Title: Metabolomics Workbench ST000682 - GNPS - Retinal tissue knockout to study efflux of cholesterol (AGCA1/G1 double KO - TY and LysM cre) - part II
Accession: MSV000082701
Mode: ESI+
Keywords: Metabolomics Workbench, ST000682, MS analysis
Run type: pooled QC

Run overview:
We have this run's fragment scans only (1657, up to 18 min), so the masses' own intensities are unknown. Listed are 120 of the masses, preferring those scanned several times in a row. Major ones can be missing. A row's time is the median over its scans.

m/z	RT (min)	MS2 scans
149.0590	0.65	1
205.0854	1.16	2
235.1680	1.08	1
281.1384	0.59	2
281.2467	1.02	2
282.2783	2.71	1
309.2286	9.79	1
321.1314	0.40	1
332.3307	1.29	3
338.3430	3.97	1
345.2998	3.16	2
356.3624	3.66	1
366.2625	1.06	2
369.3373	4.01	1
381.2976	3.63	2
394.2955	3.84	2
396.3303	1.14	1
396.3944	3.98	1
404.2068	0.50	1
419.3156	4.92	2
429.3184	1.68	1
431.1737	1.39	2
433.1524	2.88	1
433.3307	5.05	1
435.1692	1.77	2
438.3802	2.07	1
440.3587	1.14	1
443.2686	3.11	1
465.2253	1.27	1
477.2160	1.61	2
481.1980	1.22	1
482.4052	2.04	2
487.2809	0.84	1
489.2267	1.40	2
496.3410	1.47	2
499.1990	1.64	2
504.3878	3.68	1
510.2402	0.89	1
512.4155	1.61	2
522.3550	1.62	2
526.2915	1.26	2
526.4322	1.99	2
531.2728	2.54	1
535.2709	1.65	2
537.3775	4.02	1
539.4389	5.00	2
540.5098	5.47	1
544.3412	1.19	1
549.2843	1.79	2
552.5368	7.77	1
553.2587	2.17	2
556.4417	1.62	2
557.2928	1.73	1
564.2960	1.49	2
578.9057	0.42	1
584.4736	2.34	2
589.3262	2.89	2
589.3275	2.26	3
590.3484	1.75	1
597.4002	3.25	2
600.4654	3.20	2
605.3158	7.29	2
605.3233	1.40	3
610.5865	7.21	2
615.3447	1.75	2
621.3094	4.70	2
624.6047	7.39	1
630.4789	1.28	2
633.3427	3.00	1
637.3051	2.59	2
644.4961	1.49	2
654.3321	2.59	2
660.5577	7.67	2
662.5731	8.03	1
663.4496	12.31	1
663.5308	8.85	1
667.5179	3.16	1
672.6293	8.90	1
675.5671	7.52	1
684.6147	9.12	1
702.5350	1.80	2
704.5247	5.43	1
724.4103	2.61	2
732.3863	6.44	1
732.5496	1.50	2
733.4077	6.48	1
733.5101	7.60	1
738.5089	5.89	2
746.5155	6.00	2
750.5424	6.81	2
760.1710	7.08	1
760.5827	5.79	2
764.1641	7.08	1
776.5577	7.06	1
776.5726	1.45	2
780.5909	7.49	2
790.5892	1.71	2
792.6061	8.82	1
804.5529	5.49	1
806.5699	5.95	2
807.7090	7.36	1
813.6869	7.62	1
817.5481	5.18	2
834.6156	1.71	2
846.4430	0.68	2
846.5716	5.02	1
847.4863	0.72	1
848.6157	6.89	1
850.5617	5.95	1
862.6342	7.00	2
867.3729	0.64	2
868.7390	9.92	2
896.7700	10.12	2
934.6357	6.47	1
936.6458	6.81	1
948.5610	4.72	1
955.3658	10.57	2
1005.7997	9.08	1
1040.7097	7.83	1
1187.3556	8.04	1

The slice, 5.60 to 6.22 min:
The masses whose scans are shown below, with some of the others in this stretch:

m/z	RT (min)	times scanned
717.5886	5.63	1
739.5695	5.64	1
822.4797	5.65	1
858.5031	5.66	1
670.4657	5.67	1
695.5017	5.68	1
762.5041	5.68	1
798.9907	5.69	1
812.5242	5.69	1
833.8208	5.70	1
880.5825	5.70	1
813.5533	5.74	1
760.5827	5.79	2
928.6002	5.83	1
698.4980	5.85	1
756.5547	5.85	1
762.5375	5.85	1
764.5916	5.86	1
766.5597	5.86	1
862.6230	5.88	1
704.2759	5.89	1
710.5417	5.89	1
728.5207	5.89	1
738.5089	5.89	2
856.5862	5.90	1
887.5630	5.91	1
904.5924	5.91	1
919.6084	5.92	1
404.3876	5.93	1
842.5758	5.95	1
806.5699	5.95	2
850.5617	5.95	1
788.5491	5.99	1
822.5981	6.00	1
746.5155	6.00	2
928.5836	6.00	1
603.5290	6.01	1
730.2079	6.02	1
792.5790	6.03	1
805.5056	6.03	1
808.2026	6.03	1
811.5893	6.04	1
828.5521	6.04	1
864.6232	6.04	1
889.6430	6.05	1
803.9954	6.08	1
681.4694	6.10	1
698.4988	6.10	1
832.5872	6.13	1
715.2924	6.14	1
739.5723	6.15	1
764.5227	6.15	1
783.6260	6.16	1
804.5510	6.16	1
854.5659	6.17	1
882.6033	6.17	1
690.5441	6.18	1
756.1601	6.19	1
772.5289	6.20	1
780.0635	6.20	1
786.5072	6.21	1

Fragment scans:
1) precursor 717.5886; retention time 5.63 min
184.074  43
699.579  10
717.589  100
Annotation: sphingomyelin; SM 35:1;O2; C40H81N2O6P; [M+H]+.
Peaks:
- m/z 717.589 C40H82N2O6P+ (precursor)
- m/z 699.579 C40H80N2O5P+ (H2O lost)
- m/z 184.074 C5H15NO4P+

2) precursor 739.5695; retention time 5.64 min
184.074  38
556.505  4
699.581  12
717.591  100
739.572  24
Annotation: Elutes with scan 1, and the two masses fit one molecule, C40H81N2O6P, as [M+H]+ there and [M+Na]+ here. That would make the ion C40H81N2NaO6P+.

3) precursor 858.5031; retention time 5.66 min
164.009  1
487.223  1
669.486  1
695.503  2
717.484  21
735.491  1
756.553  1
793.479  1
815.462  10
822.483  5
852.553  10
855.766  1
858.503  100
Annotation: Best ion formula, uncertain: C49H74NNaO8P+.

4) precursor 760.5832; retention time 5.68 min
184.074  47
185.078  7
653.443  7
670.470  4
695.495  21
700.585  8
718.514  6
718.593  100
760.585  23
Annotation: Probably PC 34:1, C42H82NO8P, as [M+H]+. (p = 0.82).
Peaks:
- m/z 760.585 C42H83NO8P+ (precursor)
- m/z 184.074 C5H15NO4P+

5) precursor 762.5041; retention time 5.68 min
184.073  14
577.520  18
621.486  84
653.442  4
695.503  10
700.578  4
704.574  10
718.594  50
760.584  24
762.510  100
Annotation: Best ion formula, uncertain: C43H73NO8P+. A better scan would help confirm this.

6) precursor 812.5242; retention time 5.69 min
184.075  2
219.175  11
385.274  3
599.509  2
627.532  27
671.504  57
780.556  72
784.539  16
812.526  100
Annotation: PE 42:10, C47H74NO8P, [M+H]+; phosphatidylethanolamine by its class-specific fragments.
Peaks:
- m/z 812.526 C47H75NO8P+ (precursor)
- m/z 671.504 C45H67O4+
- m/z 627.532 C41H71O4+
- m/z 219.175 C15H23O+

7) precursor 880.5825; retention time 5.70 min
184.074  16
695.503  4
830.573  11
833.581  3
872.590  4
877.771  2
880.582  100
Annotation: Level 3: PC 44:11 | C52H82NO8P | [M+H]+.
Peaks:
- m/z 880.582 C52H83NO8P+ (precursor)
- m/z 830.573 C48H81NO8P+ (C4H2 lost)
- m/z 184.074 C5H15NO4P+

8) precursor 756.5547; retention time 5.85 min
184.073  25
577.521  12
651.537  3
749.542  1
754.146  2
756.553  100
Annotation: Lipid: PC 34:3 (C42H78NO8P, [M+H]+).
Peaks:
- m/z 756.553 C42H79NO8P+ (precursor)
- m/z 577.521 C37H69O4+
- m/z 184.073 C5H15NO4P+

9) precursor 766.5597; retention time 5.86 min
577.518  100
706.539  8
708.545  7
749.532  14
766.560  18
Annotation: Lipid: PG 34:1 (C40H77O10P, [M+NH4]+).
Peaks:
- m/z 766.560 C40H81NO10P+ (precursor)
- m/z 749.532 C40H78O10P+ (NH3 lost)
- m/z 706.539 C38H77NO8P+ (C2H4O2 lost)
- m/z 577.518 C37H69O4+

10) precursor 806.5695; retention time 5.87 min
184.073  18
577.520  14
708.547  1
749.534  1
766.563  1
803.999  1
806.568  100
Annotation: Fragments are those of a phosphatidylcholine. Mass fits PC 38:6, C46H80NO8P, as [M+H]+. Only the total of carbons and double bonds is known.
Peaks:
- m/z 806.568 C46H81NO8P+ (precursor)
- m/z 577.520 C37H69O4+
- m/z 184.073 C5H15NO4P+

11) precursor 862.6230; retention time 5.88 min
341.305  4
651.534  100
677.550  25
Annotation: Best ion formula, uncertain: C46H88NO13+. (p = 0.69). Likely class: Sphingolipids.
Peaks:
- m/z 651.534 C43H71O4+

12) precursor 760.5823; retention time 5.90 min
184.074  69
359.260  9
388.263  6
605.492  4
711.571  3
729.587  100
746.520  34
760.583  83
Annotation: Lipid: PC 34:1 (C42H82NO8P, [M+H]+).
Peaks:
- m/z 760.583 C42H83NO8P+ (precursor)
- m/z 359.260 C23H35O3+
- m/z 184.074 C5H15NO4P+

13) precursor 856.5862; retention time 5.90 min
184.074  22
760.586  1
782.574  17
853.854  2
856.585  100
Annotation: phosphatidylcholine; PC 42:9; C50H82NO8P; [M+H]+.
Peaks:
- m/z 856.585 C50H83NO8P+ (precursor)
- m/z 184.074 C5H15NO4P+

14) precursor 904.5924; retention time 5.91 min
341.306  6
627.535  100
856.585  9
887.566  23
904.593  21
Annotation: Likely formula C47H83O13P ([M+NH4]+, ion C47H87NO13P+). (p = 0.99).
Peaks:
- m/z 904.593 C47H87NO13P+ (precursor)
- m/z 887.566 C47H84O13P+ (NH3 lost)
- m/z 627.535 C41H71O4+
- m/z 341.306 C21H41O3+

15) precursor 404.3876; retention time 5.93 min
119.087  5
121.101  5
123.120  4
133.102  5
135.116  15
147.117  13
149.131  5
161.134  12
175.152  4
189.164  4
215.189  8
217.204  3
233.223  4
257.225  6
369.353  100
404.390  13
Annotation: Losses from the precursor: H2O + NH3 to 369.353. Ranked ion formulas (unconfirmed): C27H50NO+ 0.66. Top candidate: [M+H]+ of C27H49NO. Under C27H50NO+: assigned ions: 369.353 C27H45+, 189.164 C14H21+, 161.134 C12H17+, 147.117 C11H15+, 133.102 C10H13+, 121.101 C9H13+, 119.087 C9H11+.

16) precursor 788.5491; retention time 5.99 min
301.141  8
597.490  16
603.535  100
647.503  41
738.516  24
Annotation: Ion formula C42H79NO10P+; adduct and structure open. (p = 0.98). Likely class: Glycerophospholipids.
Peaks:
- m/z 647.503 C36H72O7P+
- m/z 603.535 C39H71O4+
- m/z 301.141 C11H26O7P+

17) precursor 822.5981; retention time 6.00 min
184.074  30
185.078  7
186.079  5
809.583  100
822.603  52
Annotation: Best ion formula, uncertain: C47H85NO8P+. A better scan would help confirm this. Much of the strong signal is not assigned to this ion.

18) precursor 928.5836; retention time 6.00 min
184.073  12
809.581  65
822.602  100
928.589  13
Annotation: Probably PC 46:12, C54H84NO8P, as [M+Na]+. This ion alone may not settle the call. (p = 0.79)

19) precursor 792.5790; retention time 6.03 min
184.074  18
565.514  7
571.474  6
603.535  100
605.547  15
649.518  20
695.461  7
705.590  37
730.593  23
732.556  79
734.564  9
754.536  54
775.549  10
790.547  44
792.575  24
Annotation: Ion formula C42H83NO10P+; adduct and structure open. (p = 0.98).
Peaks:
- m/z 792.575 C42H83NO10P+ (precursor)
- m/z 775.549 C42H80O10P+ (NH3 lost)
- m/z 732.556 C40H79NO8P+ (C2H4O2 lost)
- m/z 649.518 C36H74O7P+
- m/z 603.535 C39H71O4+
- m/z 184.074 C5H15NO4P+

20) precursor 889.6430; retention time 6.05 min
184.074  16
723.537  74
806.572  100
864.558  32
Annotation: Best ion formula, uncertain: C51H90N2O8P+. (p = 0.51).
Peaks:
- m/z 806.572 C46H81NO8P+ (C5H9N lost)
- m/z 184.074 C5H15NO4P+

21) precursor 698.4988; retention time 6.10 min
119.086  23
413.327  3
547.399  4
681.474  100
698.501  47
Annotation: Best ion formula, uncertain: C42H68NO7+. (p = 0.58).
Candidates for C42H64O7 [M+NH4]+, with the chance of each:
- CCCCCCCCCCCCCCCCCC(=O)OCC(O)C1OC(c2ccc(C)c(C)c2)OC2COC(c3ccc(C)c(C)c3)OC21, p=0.14
- none of these, p=0.86
Peaks:
- m/z 698.501 C42H68NO7+ (precursor)
- m/z 681.474 C42H65O7+ (NH3 lost)
- m/z 547.399 C33H55O6+
- m/z 119.086 C9H11+

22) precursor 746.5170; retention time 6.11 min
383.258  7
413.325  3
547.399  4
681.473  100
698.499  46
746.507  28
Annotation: Best ion formula, uncertain: C43H73NO7P+. A better scan would help confirm this.

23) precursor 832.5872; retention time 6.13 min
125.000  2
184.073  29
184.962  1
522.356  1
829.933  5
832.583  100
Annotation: phosphatidylcholine; PC 40:7; C48H82NO8P; [M+H]+.
Peaks:
- m/z 832.583 C48H83NO8P+ (precursor)
- m/z 184.073 C5H15NO4P+
- m/z 125.000 C2H6O4P+

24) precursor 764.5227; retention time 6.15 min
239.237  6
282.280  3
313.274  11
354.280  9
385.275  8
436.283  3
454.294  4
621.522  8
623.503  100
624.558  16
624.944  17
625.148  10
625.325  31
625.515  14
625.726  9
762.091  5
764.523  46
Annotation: Lipid: PE 38:6 (C43H74NO8P, [M+H]+).
Peaks:
- m/z 764.523 C43H75NO8P+ (precursor)
- m/z 621.522 C42H69O3+
- m/z 313.274 C19H37O3+
- m/z 239.237 C16H31O+

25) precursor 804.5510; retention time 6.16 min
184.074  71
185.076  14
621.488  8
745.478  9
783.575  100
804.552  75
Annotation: Ion formula C44H80NNaO8P+; adduct and structure open. A better scan would help confirm this.

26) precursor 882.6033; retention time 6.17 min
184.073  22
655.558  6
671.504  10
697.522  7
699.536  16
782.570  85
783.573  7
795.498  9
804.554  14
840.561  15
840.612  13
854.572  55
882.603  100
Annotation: A weak lead: PC 44:10, C52H84NO8P, [M+H]+. (p = 0.51).
Peaks:
- m/z 882.603 C52H85NO8P+ (precursor)
- m/z 854.572 C50H81NO8P+ (C2H4 lost)
- m/z 804.554 C46H79NO8P+ (C6H6 lost)
- m/z 795.498 C47H72O8P+ (C5H13N lost)
- m/z 184.073 C5H15NO4P+

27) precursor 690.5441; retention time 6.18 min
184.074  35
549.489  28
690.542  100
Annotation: [M+H]+ of PC O-30:1, C38H76NO7P (rule-based lipid annotation).
Peaks:
- m/z 690.542 C38H77NO7P+ (precursor)
- m/z 549.489 C35H65O4+
- m/z 184.074 C5H15NO4P+

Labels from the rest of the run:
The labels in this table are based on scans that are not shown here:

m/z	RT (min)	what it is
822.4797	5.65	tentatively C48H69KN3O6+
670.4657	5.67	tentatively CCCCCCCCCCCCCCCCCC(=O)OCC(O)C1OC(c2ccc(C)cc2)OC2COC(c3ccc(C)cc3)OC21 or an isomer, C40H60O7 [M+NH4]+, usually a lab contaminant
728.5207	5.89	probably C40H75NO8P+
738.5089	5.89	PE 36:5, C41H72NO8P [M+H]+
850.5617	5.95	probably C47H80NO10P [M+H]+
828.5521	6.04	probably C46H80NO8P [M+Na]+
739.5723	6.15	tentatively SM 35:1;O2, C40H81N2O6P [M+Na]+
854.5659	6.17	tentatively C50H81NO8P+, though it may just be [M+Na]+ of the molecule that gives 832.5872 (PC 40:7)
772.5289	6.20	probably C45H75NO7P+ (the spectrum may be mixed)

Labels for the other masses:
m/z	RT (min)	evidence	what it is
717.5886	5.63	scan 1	SM 35:1;O2, C40H81N2O6P [M+H]+
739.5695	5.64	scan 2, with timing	probably [M+Na]+ of the molecule that gives 717.5886 (SM 35:1;O2)
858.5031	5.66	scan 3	tentatively C49H74NNaO8P+
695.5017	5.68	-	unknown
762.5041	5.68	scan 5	tentatively C43H73NO8P+
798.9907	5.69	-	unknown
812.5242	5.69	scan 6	PE 42:10, C47H74NO8P [M+H]+
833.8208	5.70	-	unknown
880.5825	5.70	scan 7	PC 44:11, C52H82NO8P [M+H]+
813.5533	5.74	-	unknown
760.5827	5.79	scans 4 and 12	likely PC 34:1, C42H82NO8P [M+H]+
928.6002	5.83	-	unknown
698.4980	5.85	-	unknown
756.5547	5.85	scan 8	PC 34:3, C42H78NO8P [M+H]+
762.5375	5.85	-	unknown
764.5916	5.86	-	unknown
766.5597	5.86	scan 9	PG 34:1 or its isomer BMP, C40H77O10P [M+NH4]+
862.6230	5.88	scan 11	tentatively C46H88NO13+
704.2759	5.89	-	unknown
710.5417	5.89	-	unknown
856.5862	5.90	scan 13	PC 42:9, C50H82NO8P [M+H]+
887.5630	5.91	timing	probably [M+H]+ of the molecule that gives 904.5924 (C47H83O13P)
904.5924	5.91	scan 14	probably C47H83O13P [M+NH4]+
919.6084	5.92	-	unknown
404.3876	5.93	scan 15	unknown
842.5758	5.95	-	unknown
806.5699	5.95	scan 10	PC 38:6, C46H80NO8P [M+H]+
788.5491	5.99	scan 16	C42H79NO10P+
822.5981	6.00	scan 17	tentatively C47H85NO8P+ (the spectrum may be mixed)
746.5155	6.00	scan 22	tentatively C43H73NO7P+
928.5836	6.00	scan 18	likely PC 46:12, C54H84NO8P [M+Na]+
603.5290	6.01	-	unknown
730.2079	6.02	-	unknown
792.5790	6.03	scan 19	C42H83NO10P+
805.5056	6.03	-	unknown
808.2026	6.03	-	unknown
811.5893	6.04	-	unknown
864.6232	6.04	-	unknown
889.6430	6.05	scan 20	tentatively C51H90N2O8P+
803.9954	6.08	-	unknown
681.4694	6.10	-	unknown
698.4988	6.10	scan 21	tentatively C42H68NO7+
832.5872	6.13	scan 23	PC 40:7, C48H82NO8P [M+H]+
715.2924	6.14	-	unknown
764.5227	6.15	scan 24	PE 38:6, C43H74NO8P [M+H]+
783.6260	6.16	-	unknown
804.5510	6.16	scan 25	probably C44H80NNaO8P+
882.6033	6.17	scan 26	tentatively PC 44:10, C52H84NO8P [M+H]+
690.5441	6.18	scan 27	PC O-30:1, C38H76NO7P [M+H]+
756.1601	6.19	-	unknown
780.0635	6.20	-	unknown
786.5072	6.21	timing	probably [M+Na]+ of the molecule that gives 764.5227 (PE 38:6)

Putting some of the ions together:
- At 5.63 min, 2 masses probably come from one molecule, SM 35:1;O2 (C40H81N2O6P): 717.5886 [M+H]+ and 739.5695 [M+Na]+.
- At 5.91 min, 2 masses probably come from one molecule, C47H83O13P: 904.5924 [M+NH4]+ and 887.5630 [M+H]+.
- At 6.15 min, 2 masses probably come from one molecule, PE 38:6 (C43H74NO8P): 764.5227 [M+H]+ and 786.5072 [M+Na]+.